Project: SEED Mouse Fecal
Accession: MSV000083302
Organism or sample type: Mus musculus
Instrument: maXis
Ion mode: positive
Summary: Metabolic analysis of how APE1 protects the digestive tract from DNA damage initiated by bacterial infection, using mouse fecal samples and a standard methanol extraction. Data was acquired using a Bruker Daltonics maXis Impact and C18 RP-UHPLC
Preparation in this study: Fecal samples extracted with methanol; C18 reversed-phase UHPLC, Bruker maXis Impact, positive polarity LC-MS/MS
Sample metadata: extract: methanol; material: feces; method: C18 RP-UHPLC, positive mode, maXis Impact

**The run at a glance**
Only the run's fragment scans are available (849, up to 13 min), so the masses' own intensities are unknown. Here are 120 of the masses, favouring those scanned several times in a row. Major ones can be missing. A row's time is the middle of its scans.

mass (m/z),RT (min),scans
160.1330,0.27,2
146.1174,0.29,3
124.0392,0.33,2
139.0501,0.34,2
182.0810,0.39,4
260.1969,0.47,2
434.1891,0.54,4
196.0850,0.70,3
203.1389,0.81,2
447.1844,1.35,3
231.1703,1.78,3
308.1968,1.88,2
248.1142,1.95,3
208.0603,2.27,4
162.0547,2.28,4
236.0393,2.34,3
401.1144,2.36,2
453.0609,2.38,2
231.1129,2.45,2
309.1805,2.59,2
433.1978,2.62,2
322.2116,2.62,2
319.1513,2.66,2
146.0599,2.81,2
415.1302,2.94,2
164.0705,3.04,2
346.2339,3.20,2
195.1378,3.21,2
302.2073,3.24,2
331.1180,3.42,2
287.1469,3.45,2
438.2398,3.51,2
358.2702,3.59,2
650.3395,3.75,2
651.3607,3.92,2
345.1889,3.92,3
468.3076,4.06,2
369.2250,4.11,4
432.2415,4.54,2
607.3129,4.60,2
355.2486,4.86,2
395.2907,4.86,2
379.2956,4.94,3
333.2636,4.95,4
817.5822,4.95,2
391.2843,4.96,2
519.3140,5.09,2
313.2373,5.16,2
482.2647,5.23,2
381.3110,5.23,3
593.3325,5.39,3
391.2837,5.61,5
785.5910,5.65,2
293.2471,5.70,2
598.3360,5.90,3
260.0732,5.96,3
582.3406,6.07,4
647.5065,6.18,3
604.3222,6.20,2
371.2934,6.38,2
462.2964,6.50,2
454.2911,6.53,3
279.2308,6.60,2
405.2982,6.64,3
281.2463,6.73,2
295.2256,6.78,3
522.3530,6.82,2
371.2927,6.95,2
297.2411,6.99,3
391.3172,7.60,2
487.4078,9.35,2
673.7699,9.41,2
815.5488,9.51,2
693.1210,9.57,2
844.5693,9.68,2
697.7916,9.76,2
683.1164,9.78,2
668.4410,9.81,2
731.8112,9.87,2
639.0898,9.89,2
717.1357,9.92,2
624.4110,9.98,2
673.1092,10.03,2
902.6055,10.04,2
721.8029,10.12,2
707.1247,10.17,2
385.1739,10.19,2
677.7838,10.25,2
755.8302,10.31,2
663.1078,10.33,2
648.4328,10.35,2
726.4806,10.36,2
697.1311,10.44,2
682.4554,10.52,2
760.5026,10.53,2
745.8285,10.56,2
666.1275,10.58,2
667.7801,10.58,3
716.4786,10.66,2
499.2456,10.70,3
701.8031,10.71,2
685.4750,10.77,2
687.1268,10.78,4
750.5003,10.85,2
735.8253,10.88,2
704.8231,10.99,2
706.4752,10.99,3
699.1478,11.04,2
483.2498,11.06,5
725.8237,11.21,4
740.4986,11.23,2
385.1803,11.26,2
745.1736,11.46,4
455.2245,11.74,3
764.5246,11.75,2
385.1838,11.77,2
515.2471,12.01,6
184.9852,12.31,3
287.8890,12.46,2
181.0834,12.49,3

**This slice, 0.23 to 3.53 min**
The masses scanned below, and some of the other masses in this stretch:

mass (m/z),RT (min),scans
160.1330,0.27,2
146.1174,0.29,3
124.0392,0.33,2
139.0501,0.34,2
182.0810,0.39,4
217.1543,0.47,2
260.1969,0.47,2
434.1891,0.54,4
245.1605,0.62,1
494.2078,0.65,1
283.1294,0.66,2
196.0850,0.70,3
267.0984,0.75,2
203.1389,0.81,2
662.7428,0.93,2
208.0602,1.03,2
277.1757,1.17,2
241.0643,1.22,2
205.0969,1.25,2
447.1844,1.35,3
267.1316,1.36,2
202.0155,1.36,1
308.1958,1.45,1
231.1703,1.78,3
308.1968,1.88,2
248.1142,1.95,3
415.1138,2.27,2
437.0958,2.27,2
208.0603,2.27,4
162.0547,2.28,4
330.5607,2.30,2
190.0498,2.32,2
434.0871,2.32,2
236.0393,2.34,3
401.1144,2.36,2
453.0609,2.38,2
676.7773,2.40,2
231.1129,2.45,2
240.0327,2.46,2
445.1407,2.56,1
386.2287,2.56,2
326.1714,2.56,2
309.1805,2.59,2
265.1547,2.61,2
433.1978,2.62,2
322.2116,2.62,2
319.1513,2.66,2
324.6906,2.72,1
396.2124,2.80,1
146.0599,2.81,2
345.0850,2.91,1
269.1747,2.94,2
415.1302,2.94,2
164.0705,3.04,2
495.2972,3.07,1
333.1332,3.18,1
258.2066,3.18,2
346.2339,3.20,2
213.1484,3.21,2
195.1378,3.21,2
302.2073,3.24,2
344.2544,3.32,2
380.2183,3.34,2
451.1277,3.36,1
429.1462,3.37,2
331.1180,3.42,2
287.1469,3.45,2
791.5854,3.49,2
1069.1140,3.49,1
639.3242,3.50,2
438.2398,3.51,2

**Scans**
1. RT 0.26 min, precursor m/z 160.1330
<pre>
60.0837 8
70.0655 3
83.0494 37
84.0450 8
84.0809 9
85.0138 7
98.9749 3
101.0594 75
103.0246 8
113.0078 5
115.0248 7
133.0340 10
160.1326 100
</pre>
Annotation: Ion formula C8H18NO2+; adduct and structure open. A better scan would help confirm this. (p = 0.97).
Peaks:
- 160.1326 C8H18NO2+ (precursor)
- 101.0594 C5H9O2+ (loss of C3H9N)
- 84.0809 C5H10N+ (loss of C3H8O2)
- 84.0450 C4H6NO+
- 83.0494 C5H7O+
- 70.0655 C4H8N+ (loss of C4H10O2)

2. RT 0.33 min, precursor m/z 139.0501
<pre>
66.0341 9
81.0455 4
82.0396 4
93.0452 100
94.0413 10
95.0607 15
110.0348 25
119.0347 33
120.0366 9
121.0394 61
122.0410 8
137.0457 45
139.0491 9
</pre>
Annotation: [M+H]+ of C6H6N2O2, probably Urocanic acid, O=C(O)C=Cc1cnc[nH]1. (p = 0.83).
Structure candidates for C6H6N2O2 [M+H]+, most likely first:
- Urocanic acid, O=C(O)C=Cc1cnc[nH]1: 0.83
- 2-(1H-pyrimidin-6-ylidene)acetic acid, O=C(O)C=C1C=CN=CN1: 0.06
- not listed: 0.11
Peaks:
- 121.0394 C6H5N2O+ (loss of H2O)
- 95.0607 C5H7N2+ (loss of CO2)
- 93.0452 C5H5N2+ (loss of CH2O2)
- 81.0455 C4H5N2+ (loss of C2H2O2)
- 66.0341 C4H4N+ (loss of C2H3NO2)

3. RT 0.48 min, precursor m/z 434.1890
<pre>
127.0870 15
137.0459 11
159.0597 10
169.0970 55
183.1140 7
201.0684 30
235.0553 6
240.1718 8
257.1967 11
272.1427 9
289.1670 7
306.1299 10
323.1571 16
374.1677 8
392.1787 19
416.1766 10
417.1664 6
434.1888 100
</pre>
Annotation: Ion C17H32N5O4S2+, likely [M+H]+ of C17H31N5O4S2; structure open. A better scan would help confirm this. (p = 0.81).
Peaks:
- 434.1888 C17H32N5O4S2+ (precursor)
- 416.1766 C17H30N5O3S2+ (loss of H2O)
- 392.1787 C15H30N5O3S2+ (loss of C2H2O)
- 374.1677 C15H28N5O2S2+ (loss of C2H4O2)
- 323.1571 C12H27N4O2S2+
- 306.1299 C12H24N3O2S2+
- 272.1427 C12H22N3O2S+
- 257.1967 C12H25N4O2+
- 169.0970 C8H13N2O2+
- 127.0870 C6H11N2O+

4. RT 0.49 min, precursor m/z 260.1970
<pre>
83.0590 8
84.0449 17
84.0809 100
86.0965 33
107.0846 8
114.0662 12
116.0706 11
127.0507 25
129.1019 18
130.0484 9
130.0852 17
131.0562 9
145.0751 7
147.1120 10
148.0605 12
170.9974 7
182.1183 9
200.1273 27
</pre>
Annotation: Ion C12H26N3O3+, likely [M+H]+ of C12H25N3O3; structure open. (p = 0.70). Likely class: Carboxylic acids and derivatives.
Structure candidates for C12H25N3O3 [M+H]+, most likely first:
- Lysyl-Isoleucine, CCC(C)C(NC(=O)C(N)CCCCN)C(=O)O: 0.10
- not listed: 0.90
Peaks:
- 200.1273 C10H18NO3+ (loss of C2H8N2)
- 182.1183 C10H16NO2+
- 147.1120 C6H15N2O2+
- 130.0852 C6H12NO2+
- 130.0484 C5H8NO3+
- 129.1019 C6H13N2O+
- 127.0507 C5H7N2O2+
- 116.0706 C5H10NO2+
- 114.0662 C4H8N3O+
- 107.0846 C8H11+
- 86.0965 C5H12N+
- 84.0809 C5H10N+
- 84.0449 C4H6NO+
- 83.0590 C4H7N2+

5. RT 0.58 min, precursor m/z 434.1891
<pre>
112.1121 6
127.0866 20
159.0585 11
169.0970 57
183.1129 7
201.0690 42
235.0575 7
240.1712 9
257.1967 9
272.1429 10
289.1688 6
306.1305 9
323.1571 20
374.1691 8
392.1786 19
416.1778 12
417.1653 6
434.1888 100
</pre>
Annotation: Ion C17H32N5O4S2+, likely [M+H]+ of C17H31N5O4S2; structure open. (p = 0.85). Likely class: Carboxylic acids and derivatives.
Peaks:
- 434.1888 C17H32N5O4S2+ (precursor)
- 416.1778 C17H30N5O3S2+ (loss of H2O)
- 392.1786 C15H30N5O3S2+ (loss of C2H2O)
- 374.1691 C15H28N5O2S2+ (loss of C2H4O2)
- 323.1571 C12H27N4O2S2+
- 306.1305 C12H24N3O2S2+
- 289.1688 C12H25N4O2S+
- 272.1429 C12H22N3O2S+
- 257.1967 C12H25N4O2+
- 183.1129 C9H15N2O2+
- 169.0970 C8H13N2O2+
- 159.0585 C6H11N2OS+
- 127.0866 C6H11N2O+
- 112.1121 C7H14N+

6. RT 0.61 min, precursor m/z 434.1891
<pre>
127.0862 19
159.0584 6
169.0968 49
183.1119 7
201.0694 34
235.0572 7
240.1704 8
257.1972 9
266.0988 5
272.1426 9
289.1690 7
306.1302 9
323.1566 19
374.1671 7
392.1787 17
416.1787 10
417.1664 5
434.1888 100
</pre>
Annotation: Ion C17H32N5O4S2+, likely [M+H]+ of C17H31N5O4S2; structure open. (p = 0.85). Likely class: Carboxylic acids and derivatives.
Peaks:
- 434.1888 C17H32N5O4S2+ (precursor)
- 416.1787 C17H30N5O3S2+ (loss of H2O)
- 392.1787 C15H30N5O3S2+ (loss of C2H2O)
- 374.1671 C15H28N5O2S2+ (loss of C2H4O2)
- 323.1566 C12H27N4O2S2+
- 306.1302 C12H24N3O2S2+
- 289.1690 C12H25N4O2S+
- 272.1426 C12H22N3O2S+
- 266.0988 C9H20N3O2S2+
- 257.1972 C12H25N4O2+
- 240.1704 C12H22N3O2+
- 183.1119 C9H15N2O2+
- 169.0968 C8H13N2O2+
- 159.0584 C6H11N2OS+
- 127.0862 C6H11N2O+

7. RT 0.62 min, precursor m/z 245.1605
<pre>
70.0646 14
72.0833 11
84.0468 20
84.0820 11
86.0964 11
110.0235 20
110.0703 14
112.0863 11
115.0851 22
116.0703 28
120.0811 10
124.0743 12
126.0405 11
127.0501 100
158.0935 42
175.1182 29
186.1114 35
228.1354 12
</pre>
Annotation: Small ions: 120.0811 C8H10N+, 116.0703 C5H10NO2+, 115.0851 C5H11N2O+, 86.0964 C5H12N+, 84.0820 C5H10N+, 70.0646 C4H8N+.

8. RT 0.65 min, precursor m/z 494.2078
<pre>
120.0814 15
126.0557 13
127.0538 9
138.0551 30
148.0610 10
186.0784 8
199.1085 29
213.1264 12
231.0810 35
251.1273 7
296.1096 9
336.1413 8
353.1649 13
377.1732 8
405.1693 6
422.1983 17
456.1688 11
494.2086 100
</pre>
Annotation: Small ions: 127.0538 C10H7+, 126.0557 C6H8NO2+, 120.0814 C8H10N+. Commonly read as 120.0814 (phenylalanine immonium), though other structures fit.

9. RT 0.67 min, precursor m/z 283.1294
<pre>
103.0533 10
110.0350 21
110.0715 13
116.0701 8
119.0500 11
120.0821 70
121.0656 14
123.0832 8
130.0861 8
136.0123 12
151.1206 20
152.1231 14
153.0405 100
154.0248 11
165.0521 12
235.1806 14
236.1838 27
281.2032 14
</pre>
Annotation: Ion C13H19N2O5+, likely [M+H]+ of C13H18N2O5; structure open. (p = 0.85). Likely class: Carboxylic acids and derivatives. A better scan would help confirm this.
Structure candidates for C13H18N2O5 [M+H]+, most likely first:
- Thr-Tyr, CC(O)C(N)C(=O)NC(Cc1ccc(O)cc1)C(=O)O: 0.38
- CC(OC(=O)C(N)Cc1ccc(O)cc1)C(N)C(=O)O: 0.03
- not listed: 0.59
Peaks:
- 130.0861 C6H12NO2+
- 121.0656 C8H9O+
- 119.0500 C8H7O+
- 116.0701 C5H10NO2+
- 103.0533 C8H7+

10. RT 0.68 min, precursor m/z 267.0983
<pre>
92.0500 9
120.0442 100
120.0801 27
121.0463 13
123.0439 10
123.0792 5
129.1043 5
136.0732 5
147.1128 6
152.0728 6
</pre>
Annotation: Small ions: 92.0500 C6H6N+. Candidate ion formulas, none certain: C12H15N2O5+, score 0.26.

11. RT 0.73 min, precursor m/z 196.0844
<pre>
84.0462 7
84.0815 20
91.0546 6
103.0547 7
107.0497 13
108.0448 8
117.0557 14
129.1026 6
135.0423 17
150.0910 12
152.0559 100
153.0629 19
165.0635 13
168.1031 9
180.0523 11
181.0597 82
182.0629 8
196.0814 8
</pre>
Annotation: Tentative composition C7H10N5O2+. The call may need more than this one scan. (p = 0.68).
Peaks:
- 196.0814 C7H10N5O2+ (precursor)
- 180.0523 C6H6N5O2+ (loss of CH4)
- 152.0559 C5H6N5O+ (loss of C2H4O)
- 84.0815 C5H10N+

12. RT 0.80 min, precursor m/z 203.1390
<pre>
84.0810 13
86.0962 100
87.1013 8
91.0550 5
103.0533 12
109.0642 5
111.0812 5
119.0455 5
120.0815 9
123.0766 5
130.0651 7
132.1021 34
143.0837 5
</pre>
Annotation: Ion formula C9H19N2O3+; adduct and structure open. (p = 0.98). Likely class: Carboxylic acids and derivatives. A better scan would help confirm this.
Structure candidates for C9H18N2O3 [M+H]+, most likely first:
- Ala-Ile, CCC(C)C(NC(=O)C(C)N)C(=O)O: 0.11
- Ala-Leu, CC(C)CC(NC(=O)C(C)N)C(=O)O: 0.06
- not listed: 0.83
Peaks:
- 132.1021 C6H14NO2+ (loss of C3H5NO)
- 123.0766 C3H11N2O3+ (loss of C6H8)
- 120.0815 C8H10N+
- 119.0455 C3H7N2O3+ (loss of C6H12)
- 111.0812 C7H11O+ (loss of C2H8N2O2)
- 109.0642 C7H9O+
- 103.0533 C8H7+
- 91.0550 C7H7+
- 86.0962 C5H12N+
- 84.0810 C5H10N+

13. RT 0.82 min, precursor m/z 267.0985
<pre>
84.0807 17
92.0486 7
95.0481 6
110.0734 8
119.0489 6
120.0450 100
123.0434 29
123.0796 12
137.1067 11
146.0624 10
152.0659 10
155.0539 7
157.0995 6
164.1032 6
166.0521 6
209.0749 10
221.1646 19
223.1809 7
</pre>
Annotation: Small ions: 137.1067 C8H13N2+, 84.0807 C5H10N+. Commonly read as 84.0807 (lysine or pipecolate immonium), though other structures fit.

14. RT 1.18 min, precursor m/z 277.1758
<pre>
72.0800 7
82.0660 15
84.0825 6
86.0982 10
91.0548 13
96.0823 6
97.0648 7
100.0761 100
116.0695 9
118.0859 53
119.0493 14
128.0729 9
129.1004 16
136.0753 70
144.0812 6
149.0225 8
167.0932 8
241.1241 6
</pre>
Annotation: Ion C12H25N2O5+, likely [M+H]+ of C12H24N2O5; structure open. (p = 0.92). Likely class: Carboxylic acids and derivatives. A better scan would help confirm this.
Peaks:
- 149.0225 C8H5O3+
- 144.0812 C10H10N+
- 136.0753 C8H10NO+
- 129.1004 C6H13N2O+
- 119.0493 C8H7O+
- 118.0859 C5H12NO2+
- 116.0695 C5H10NO2+
- 100.0761 C5H10NO+
- 97.0648 C6H9O+
- 91.0548 C7H7+
- 82.0660 C5H8N+
- 72.0800 C4H10N+

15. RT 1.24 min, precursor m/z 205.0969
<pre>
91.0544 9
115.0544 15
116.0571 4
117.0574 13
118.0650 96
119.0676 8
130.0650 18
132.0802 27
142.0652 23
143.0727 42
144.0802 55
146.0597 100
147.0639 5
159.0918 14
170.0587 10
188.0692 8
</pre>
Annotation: Neutral formula C11H12N2O2 ([M+H]+); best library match Tryptophan, SMILES NC(Cc1c[nH]c2ccccc12)C(=O)O. Regioisomers cannot be ruled out by MS2. Class: Organoheterocyclic compounds > Indoles and derivatives.
Peaks:
- 188.0692 C11H10NO2+ (loss of NH3)
- 170.0587 C11H8NO+ (loss of H2O + NH3)
- 159.0918 C10H11N2+ tryptophan immonium
- 146.0597 C9H8NO+ (loss of C2H5NO)
- 144.0802 C10H10N+ (loss of CH3NO2)
- 142.0652 C10H8N+ (loss of CH5NO2)
- 132.0802 C9H10N+ (piece *Cc1c[nH]c2ccccc12)
- 130.0650 C9H8N+ indolylmethyl (quinolinium)
- 118.0650 C8H8N+ (piece *c1c[nH]c2ccccc12)
- 115.0544 C9H7+ (loss of C2H6N2O2)
- 91.0544 C7H7+

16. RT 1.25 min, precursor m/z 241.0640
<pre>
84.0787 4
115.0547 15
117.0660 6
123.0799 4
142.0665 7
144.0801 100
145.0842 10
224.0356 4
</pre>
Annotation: Formula only (level 4): C10H12N2O3S, [M+H]+.
Peaks:
- 224.0356 C10H10NO3S+ (loss of NH3)
- 144.0801 C10H10N+ (loss of H3NO3S)
- 123.0799 C8H11O+
- 117.0660 C4H9N2O2+
- 115.0547 C9H7+

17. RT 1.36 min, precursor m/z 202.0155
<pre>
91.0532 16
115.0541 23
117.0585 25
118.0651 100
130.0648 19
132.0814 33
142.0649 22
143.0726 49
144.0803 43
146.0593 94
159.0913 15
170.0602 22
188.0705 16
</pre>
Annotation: Unknown.

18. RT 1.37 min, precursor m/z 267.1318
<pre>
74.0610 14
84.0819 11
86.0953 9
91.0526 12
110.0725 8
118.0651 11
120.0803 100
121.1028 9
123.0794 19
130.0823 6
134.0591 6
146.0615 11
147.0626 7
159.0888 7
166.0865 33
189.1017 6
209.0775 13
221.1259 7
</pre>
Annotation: Tentative composition C13H19N2O4+. (p = 0.56). Likely class: Carboxylic acids and derivatives.
Structure candidates for C13H18N2O4 [M+H]+, most likely first:
- H-Thr-Phe-OH, CC(O)C(N)C(=O)NC(Cc1ccccc1)C(=O)O: 0.31
- not listed: 0.69
Peaks:
- 221.1259 C12H17N2O2+ (loss of CH2O2)
- 189.1017 C11H13N2O+ (loss of C2H6O3)
- 166.0865 C9H12NO2+
- 134.0591 C8H8NO+
- 123.0794 C8H11O+
- 120.0803 C8H10N+
- 118.0651 C8H8N+
- 91.0526 C7H7+
- 86.0953 C5H12N+
- 84.0819 C5H10N+
- 74.0610 C3H8NO+

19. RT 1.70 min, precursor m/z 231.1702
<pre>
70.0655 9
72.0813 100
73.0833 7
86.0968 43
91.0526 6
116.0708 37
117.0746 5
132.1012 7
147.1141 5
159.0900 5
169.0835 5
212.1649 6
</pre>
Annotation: Ion C11H23N2O3+, likely [M+H]+ of C11H22N2O3; structure open. (p = 0.98). Likely class: Carboxylic acids and derivatives.
Peaks:
- 132.1012 C6H14NO2+ (loss of C5H9NO)
- 116.0708 C5H10NO2+
- 91.0526 C7H7+
- 86.0968 C5H12N+
- 72.0813 C4H10N+
- 70.0655 C4H8N+

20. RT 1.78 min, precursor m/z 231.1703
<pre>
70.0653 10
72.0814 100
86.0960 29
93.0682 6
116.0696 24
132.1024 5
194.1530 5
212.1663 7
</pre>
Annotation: Ion C11H23N2O3+, likely [M+H]+ of C11H22N2O3; structure open. (p = 0.98). Likely class: Carboxylic acids and derivatives.
Peaks:
- 132.1024 C6H14NO2+ (loss of C5H9NO)
- 116.0696 C5H10NO2+
- 93.0682 C7H9+
- 86.0960 C5H12N+
- 72.0814 C4H10N+
- 70.0653 C4H8N+

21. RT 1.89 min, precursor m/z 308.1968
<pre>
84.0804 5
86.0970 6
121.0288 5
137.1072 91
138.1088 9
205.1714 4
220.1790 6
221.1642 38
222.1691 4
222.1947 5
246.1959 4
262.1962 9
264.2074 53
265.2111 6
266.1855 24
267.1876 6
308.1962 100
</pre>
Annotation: Ion C16H26N3O3+, likely [M+H]+ of C16H25N3O3; structure open. (p = 0.76). Likely class: Carboxylic acids and derivatives. A better scan would help confirm this.
Peaks:
- 308.1962 C16H26N3O3+ (precursor)
- 266.1855 C14H24N3O2+ (loss of C2H2O)
- 264.2074 C15H26N3O+ (loss of CO2)
- 246.1959 C15H24N3+ (loss of CH2O3)
- 222.1947 C13H24N3+ (loss of C3H2O3)
- 221.1642 C13H21N2O+ (loss of C3H5NO2)
- 220.1790 C13H22N3+ (loss of C3H4O3)
- 137.1072 C8H13N2+
- 121.0288 C7H5O2+
- 86.0970 C5H12N+
- 84.0804 C5H10N+

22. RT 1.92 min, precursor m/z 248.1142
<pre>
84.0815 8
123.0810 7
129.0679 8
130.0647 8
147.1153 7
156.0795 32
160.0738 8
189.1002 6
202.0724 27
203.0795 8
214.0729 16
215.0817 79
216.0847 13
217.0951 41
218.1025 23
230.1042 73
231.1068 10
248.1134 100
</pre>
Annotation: Ion C11H14N5O2+, likely [M+H]+ of C11H13N5O2; structure open. A better scan would help confirm this. (p = 0.79).
Structure candidates for C11H13N5O2 [M+H]+, most likely first:
- CC(CO)c1cn2c3nc[nH]c3c(=O)n(C)c2n1 (in silico): 0.11
- not listed: 0.89
Peaks:
- 248.1134 C11H14N5O2+ (precursor)
- 230.1042 C11H12N5O+ (loss of H2O)
- 218.1025 C10H12N5O+ (loss of CH2O)
- 214.0729 C10H8N5O+
- 202.0724 C9H8N5O+ (loss of C2H6O)
- 130.0647 C9H8N+
- 123.0810 C8H11O+
- 84.0815 C5H10N+

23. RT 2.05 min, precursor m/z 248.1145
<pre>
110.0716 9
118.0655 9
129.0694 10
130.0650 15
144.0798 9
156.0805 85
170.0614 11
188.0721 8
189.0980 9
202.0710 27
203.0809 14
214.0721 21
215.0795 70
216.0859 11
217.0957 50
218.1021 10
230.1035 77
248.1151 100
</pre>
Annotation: Ion C11H14N5O2+, likely [M+H]+ of C11H13N5O2; structure open. (p = 0.83).
Structure candidates for C11H13N5O2 [M+H]+, most likely first:
- CC(CO)c1cn2c3nc[nH]c3c(=O)n(C)c2n1 (in silico): 0.14
- not listed: 0.86
Peaks:
- 248.1151 C11H14N5O2+ (precursor)
- 230.1035 C11H12N5O+ (loss of H2O)
- 218.1021 C10H12N5O+ (loss of CH2O)
- 216.0859 C10H10N5O+ (loss of CH4O)
- 214.0721 C10H8N5O+
- 202.0710 C9H8N5O+ (loss of C2H6O)
- 130.0650 C9H8N+
- 118.0655 C8H8N+
- 110.0716 C5H8N3+

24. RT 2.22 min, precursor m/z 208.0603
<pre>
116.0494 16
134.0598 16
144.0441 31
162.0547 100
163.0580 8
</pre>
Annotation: Ion formula C10H10NO4+; adduct and structure open. (p = 1.00). Likely class: Indoles and derivatives.
Peaks:
- 162.0547 C9H8NO2+ (loss of CH2O2)
- 144.0441 C9H6NO+ (loss of CH2O2 + H2O)
- 134.0598 C8H8NO+ (loss of C2H2O3)
- 116.0494 C8H6N+ (loss of C2H4O4)

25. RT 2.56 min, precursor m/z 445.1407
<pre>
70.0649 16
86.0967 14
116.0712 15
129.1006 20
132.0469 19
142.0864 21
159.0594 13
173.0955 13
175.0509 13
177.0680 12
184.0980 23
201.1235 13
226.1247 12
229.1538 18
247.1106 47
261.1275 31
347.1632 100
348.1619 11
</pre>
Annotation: Ion C15H30N2O9PS+, likely [M+H]+ of C15H29N2O9PS; structure open. (p = 0.90). Likely class: Carboxylic acids and derivatives. A better scan would help confirm this.
Structure candidates for C15H29N2O9PS [M+H]+, most likely first:
- CC(O)CC(=O)SCCNC(=O)CCNC(=O)C(O)C(C)(C)COP(=O)(O)O (in silico): 0.13
- not listed: 0.87
Peaks:
- 347.1632 C15H27N2O5S+ (loss of H3PO4)
- 261.1275 C11H21N2O3S+
- 229.1538 C11H21N2O3+
- 226.1247 C12H20NOS+
- 201.1235 C9H17N2O3+
- 173.0955 C12H13O+
- 159.0594 C6H11N2OS+
- 142.0864 C7H12NO2+
- 132.0469 C5H10NOS+
- 129.1006 C6H13N2O+
- 116.0712 C5H10NO2+
- 86.0967 C5H12N+
- 70.0649 C4H8N+

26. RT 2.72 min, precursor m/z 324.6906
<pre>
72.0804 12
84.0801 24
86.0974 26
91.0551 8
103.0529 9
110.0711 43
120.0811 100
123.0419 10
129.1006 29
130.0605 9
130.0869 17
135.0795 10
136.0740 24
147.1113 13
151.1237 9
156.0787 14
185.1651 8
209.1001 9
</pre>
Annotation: Small ions: 120.0811 C8H10N+, 86.0974 C5H12N+, 84.0801 C5H10N+, 72.0804 C4H10N+. Commonly read as 120.0811 (phenylalanine immonium), 86.0974 (leucine or isoleucine immonium), 84.0801 (lysine or pipecolate immonium), though other structures fit.

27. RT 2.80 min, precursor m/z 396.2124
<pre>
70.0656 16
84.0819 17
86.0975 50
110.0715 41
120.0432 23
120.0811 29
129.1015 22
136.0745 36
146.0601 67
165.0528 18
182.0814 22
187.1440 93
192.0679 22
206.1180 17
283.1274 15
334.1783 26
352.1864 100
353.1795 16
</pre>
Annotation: Ion C19H30N3O6+, likely [M+H]+ of C19H29N3O6; structure open. (p = 0.94).
Structure candidates for C19H29N3O6 [M+H]+, most likely first:
- Thr-Ile-Tyr, CCC(C)C(NC(=O)C(N)C(C)O)C(=O)NC(Cc1ccc(O)cc1)C(=O)O: 0.07
- Leu-Thr-Tyr, CC(C)CC(N)C(=O)NC(C(=O)NC(Cc1ccc(O)cc1)C(=O)O)C(C)O: 0.03
- not listed: 0.90
Peaks:
- 352.1864 C17H26N3O5+ (loss of C2H4O)
- 283.1274 C13H19N2O5+
- 206.1180 C12H16NO2+
- 187.1440 C9H19N2O2+
- 182.0814 C9H12NO3+
- 146.0601 C9H8NO+
- 136.0745 C8H10NO+
- 129.1015 C6H13N2O+
- 120.0811 C8H10N+
- 120.0432 C7H6NO+
- 110.0715 C5H8N3+
- 86.0975 C5H12N+
- 84.0819 C5H10N+
- 70.0656 C4H8N+

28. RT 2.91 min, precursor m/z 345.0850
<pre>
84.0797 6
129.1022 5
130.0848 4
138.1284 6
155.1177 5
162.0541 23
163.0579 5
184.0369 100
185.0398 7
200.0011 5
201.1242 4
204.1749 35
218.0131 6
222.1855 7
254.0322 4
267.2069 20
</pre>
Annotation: Tentative composition C18H14N2NaO4+. Another ion of the same compound would help confirm this. (p = 0.88).
Peaks:
- 184.0369 C9H7NNaO2+
- 162.0541 C9H8NO2+

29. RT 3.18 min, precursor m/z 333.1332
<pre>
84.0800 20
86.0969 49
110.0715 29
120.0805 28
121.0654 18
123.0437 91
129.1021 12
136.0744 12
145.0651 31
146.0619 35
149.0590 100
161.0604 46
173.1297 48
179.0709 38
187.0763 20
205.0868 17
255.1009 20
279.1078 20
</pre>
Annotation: Precursor loses C6H10O4 to 187.0763. Small ions: 121.0654 C8H9O+, 120.0805 C8H10N+, 86.0969 C5H12N+, 84.0800 C5H10N+. Commonly read as 120.0805 (phenylalanine immonium), 86.0969 (leucine or isoleucine immonium), 84.0800 (lysine or pipecolate immonium), though other structures fit.

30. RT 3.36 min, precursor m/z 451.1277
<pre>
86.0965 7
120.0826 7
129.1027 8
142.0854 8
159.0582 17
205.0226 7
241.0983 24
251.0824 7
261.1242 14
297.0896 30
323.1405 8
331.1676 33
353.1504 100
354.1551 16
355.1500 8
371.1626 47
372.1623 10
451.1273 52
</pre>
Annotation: [M+Na]+ of C15H29N2O8PS; a weak lead is butanoyl-4'-phosphopantetheine, CCCC(=O)SCCNC(=O)CCNC(=O)C(O)C(C)(C)COP(=O)(O)O or something close to it. (p = 0.50). Likely class: Carboxylic acids and derivatives.
Structure candidates for C15H29N2O8PS [M+Na]+, most likely first:
- butanoyl-4'-phosphopantetheine, CCCC(=O)SCCNC(=O)CCNC(=O)C(O)C(C)(C)COP(=O)(O)O: 0.41
- CC(C)C(=O)SCCNC(=O)CCNC(=O)C(O)C(C)(C)COP(=O)(O)O (in silico): 0.04
- not listed: 0.55
Peaks:
- 451.1273 C15H29N2NaO8PS+ (precursor)
- 371.1626 C15H28N2NaO5S+ (loss of HPO3)
- 353.1504 C15H26N2NaO4S+ (loss of H3PO4)
- 331.1676 C13H28N2NaO4S+
- 159.0582 C6H11N2OS+
- 142.0854 C7H12NO2+
- 129.1027 C6H13N2O+
- 120.0826 C5H14NS+
- 86.0965 C5H12N+

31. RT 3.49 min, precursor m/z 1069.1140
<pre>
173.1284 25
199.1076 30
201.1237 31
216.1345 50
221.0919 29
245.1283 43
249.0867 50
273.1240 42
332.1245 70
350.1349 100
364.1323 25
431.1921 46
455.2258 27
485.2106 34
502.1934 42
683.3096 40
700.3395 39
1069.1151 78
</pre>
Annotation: No annotation.

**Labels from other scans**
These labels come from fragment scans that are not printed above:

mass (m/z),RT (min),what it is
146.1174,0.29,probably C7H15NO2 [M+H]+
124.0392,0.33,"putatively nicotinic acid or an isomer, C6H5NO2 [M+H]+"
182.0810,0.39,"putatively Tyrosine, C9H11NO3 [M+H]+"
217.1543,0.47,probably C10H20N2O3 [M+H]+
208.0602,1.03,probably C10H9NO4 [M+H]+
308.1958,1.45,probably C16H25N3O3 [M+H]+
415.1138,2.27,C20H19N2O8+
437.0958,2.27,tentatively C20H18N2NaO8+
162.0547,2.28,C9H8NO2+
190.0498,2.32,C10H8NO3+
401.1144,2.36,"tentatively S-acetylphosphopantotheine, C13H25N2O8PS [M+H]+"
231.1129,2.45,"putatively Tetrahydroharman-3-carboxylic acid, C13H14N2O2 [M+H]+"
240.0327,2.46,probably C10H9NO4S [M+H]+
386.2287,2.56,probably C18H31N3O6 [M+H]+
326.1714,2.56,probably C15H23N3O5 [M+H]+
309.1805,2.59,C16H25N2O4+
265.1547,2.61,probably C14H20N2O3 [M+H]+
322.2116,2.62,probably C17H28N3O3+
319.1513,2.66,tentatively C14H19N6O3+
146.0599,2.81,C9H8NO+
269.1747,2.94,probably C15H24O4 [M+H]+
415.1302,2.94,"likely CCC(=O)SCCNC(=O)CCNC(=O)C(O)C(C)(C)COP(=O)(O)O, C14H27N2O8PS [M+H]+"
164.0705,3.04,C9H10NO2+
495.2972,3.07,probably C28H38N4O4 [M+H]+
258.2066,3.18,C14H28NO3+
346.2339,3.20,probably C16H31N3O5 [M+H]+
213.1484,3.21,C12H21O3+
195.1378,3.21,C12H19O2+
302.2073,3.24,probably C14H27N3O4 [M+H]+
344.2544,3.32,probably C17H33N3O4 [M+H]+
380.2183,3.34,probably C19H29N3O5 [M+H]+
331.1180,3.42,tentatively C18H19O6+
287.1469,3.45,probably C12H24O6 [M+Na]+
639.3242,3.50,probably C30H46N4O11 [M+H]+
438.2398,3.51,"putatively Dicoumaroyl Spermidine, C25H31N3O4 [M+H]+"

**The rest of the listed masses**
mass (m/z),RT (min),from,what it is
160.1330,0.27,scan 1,probably C8H18NO2+
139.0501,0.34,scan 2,"likely Urocanic acid, C6H6N2O2 [M+H]+"
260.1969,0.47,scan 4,probably C12H25N3O3 [M+H]+
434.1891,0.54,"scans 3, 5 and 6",probably C17H31N5O4S2 [M+H]+
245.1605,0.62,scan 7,unlabelled
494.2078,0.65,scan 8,unlabelled
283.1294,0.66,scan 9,probably C13H18N2O5 [M+H]+
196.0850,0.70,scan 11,tentatively C7H10N5O2+
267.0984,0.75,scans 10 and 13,unlabelled
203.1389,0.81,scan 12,probably C9H19N2O3+
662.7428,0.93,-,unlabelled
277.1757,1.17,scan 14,probably C12H24N2O5 [M+H]+
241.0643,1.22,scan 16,probably C10H12N2O3S [M+H]+
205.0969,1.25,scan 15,"putatively Tryptophan, C11H12N2O2 [M+H]+"
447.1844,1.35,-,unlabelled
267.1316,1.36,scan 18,tentatively C13H19N2O4+
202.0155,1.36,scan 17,unlabelled
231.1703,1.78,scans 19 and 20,probably C11H22N2O3 [M+H]+
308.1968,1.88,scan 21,probably C16H25N3O3 [M+H]+
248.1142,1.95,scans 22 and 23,probably C11H13N5O2 [M+H]+
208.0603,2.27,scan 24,C10H10NO4+
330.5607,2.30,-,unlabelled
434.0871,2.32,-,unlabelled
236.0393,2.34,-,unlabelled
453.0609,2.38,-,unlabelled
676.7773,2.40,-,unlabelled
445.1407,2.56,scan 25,probably C15H29N2O9PS [M+H]+
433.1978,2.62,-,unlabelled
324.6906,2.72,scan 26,unlabelled
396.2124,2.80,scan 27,probably C19H29N3O6 [M+H]+
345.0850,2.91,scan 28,tentatively C18H14N2NaO4+
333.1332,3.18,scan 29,unlabelled
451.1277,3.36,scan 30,"tentatively butanoyl-4'-phosphopantetheine or an isomer, C15H29N2O8PS [M+Na]+"
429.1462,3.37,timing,probably [M+H]+ of the molecule that gives 451.1277 (tentatively butanoyl-4'-phosphopantetheine or an isomer)
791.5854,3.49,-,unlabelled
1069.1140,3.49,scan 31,unlabelled

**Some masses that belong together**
- At 3.36 min, 2 masses probably come from one molecule, tentatively butanoyl-4'-phosphopantetheine or an isomer (C15H29N2O8PS): 451.1277 [M+Na]+ and 429.1462 [M+H]+.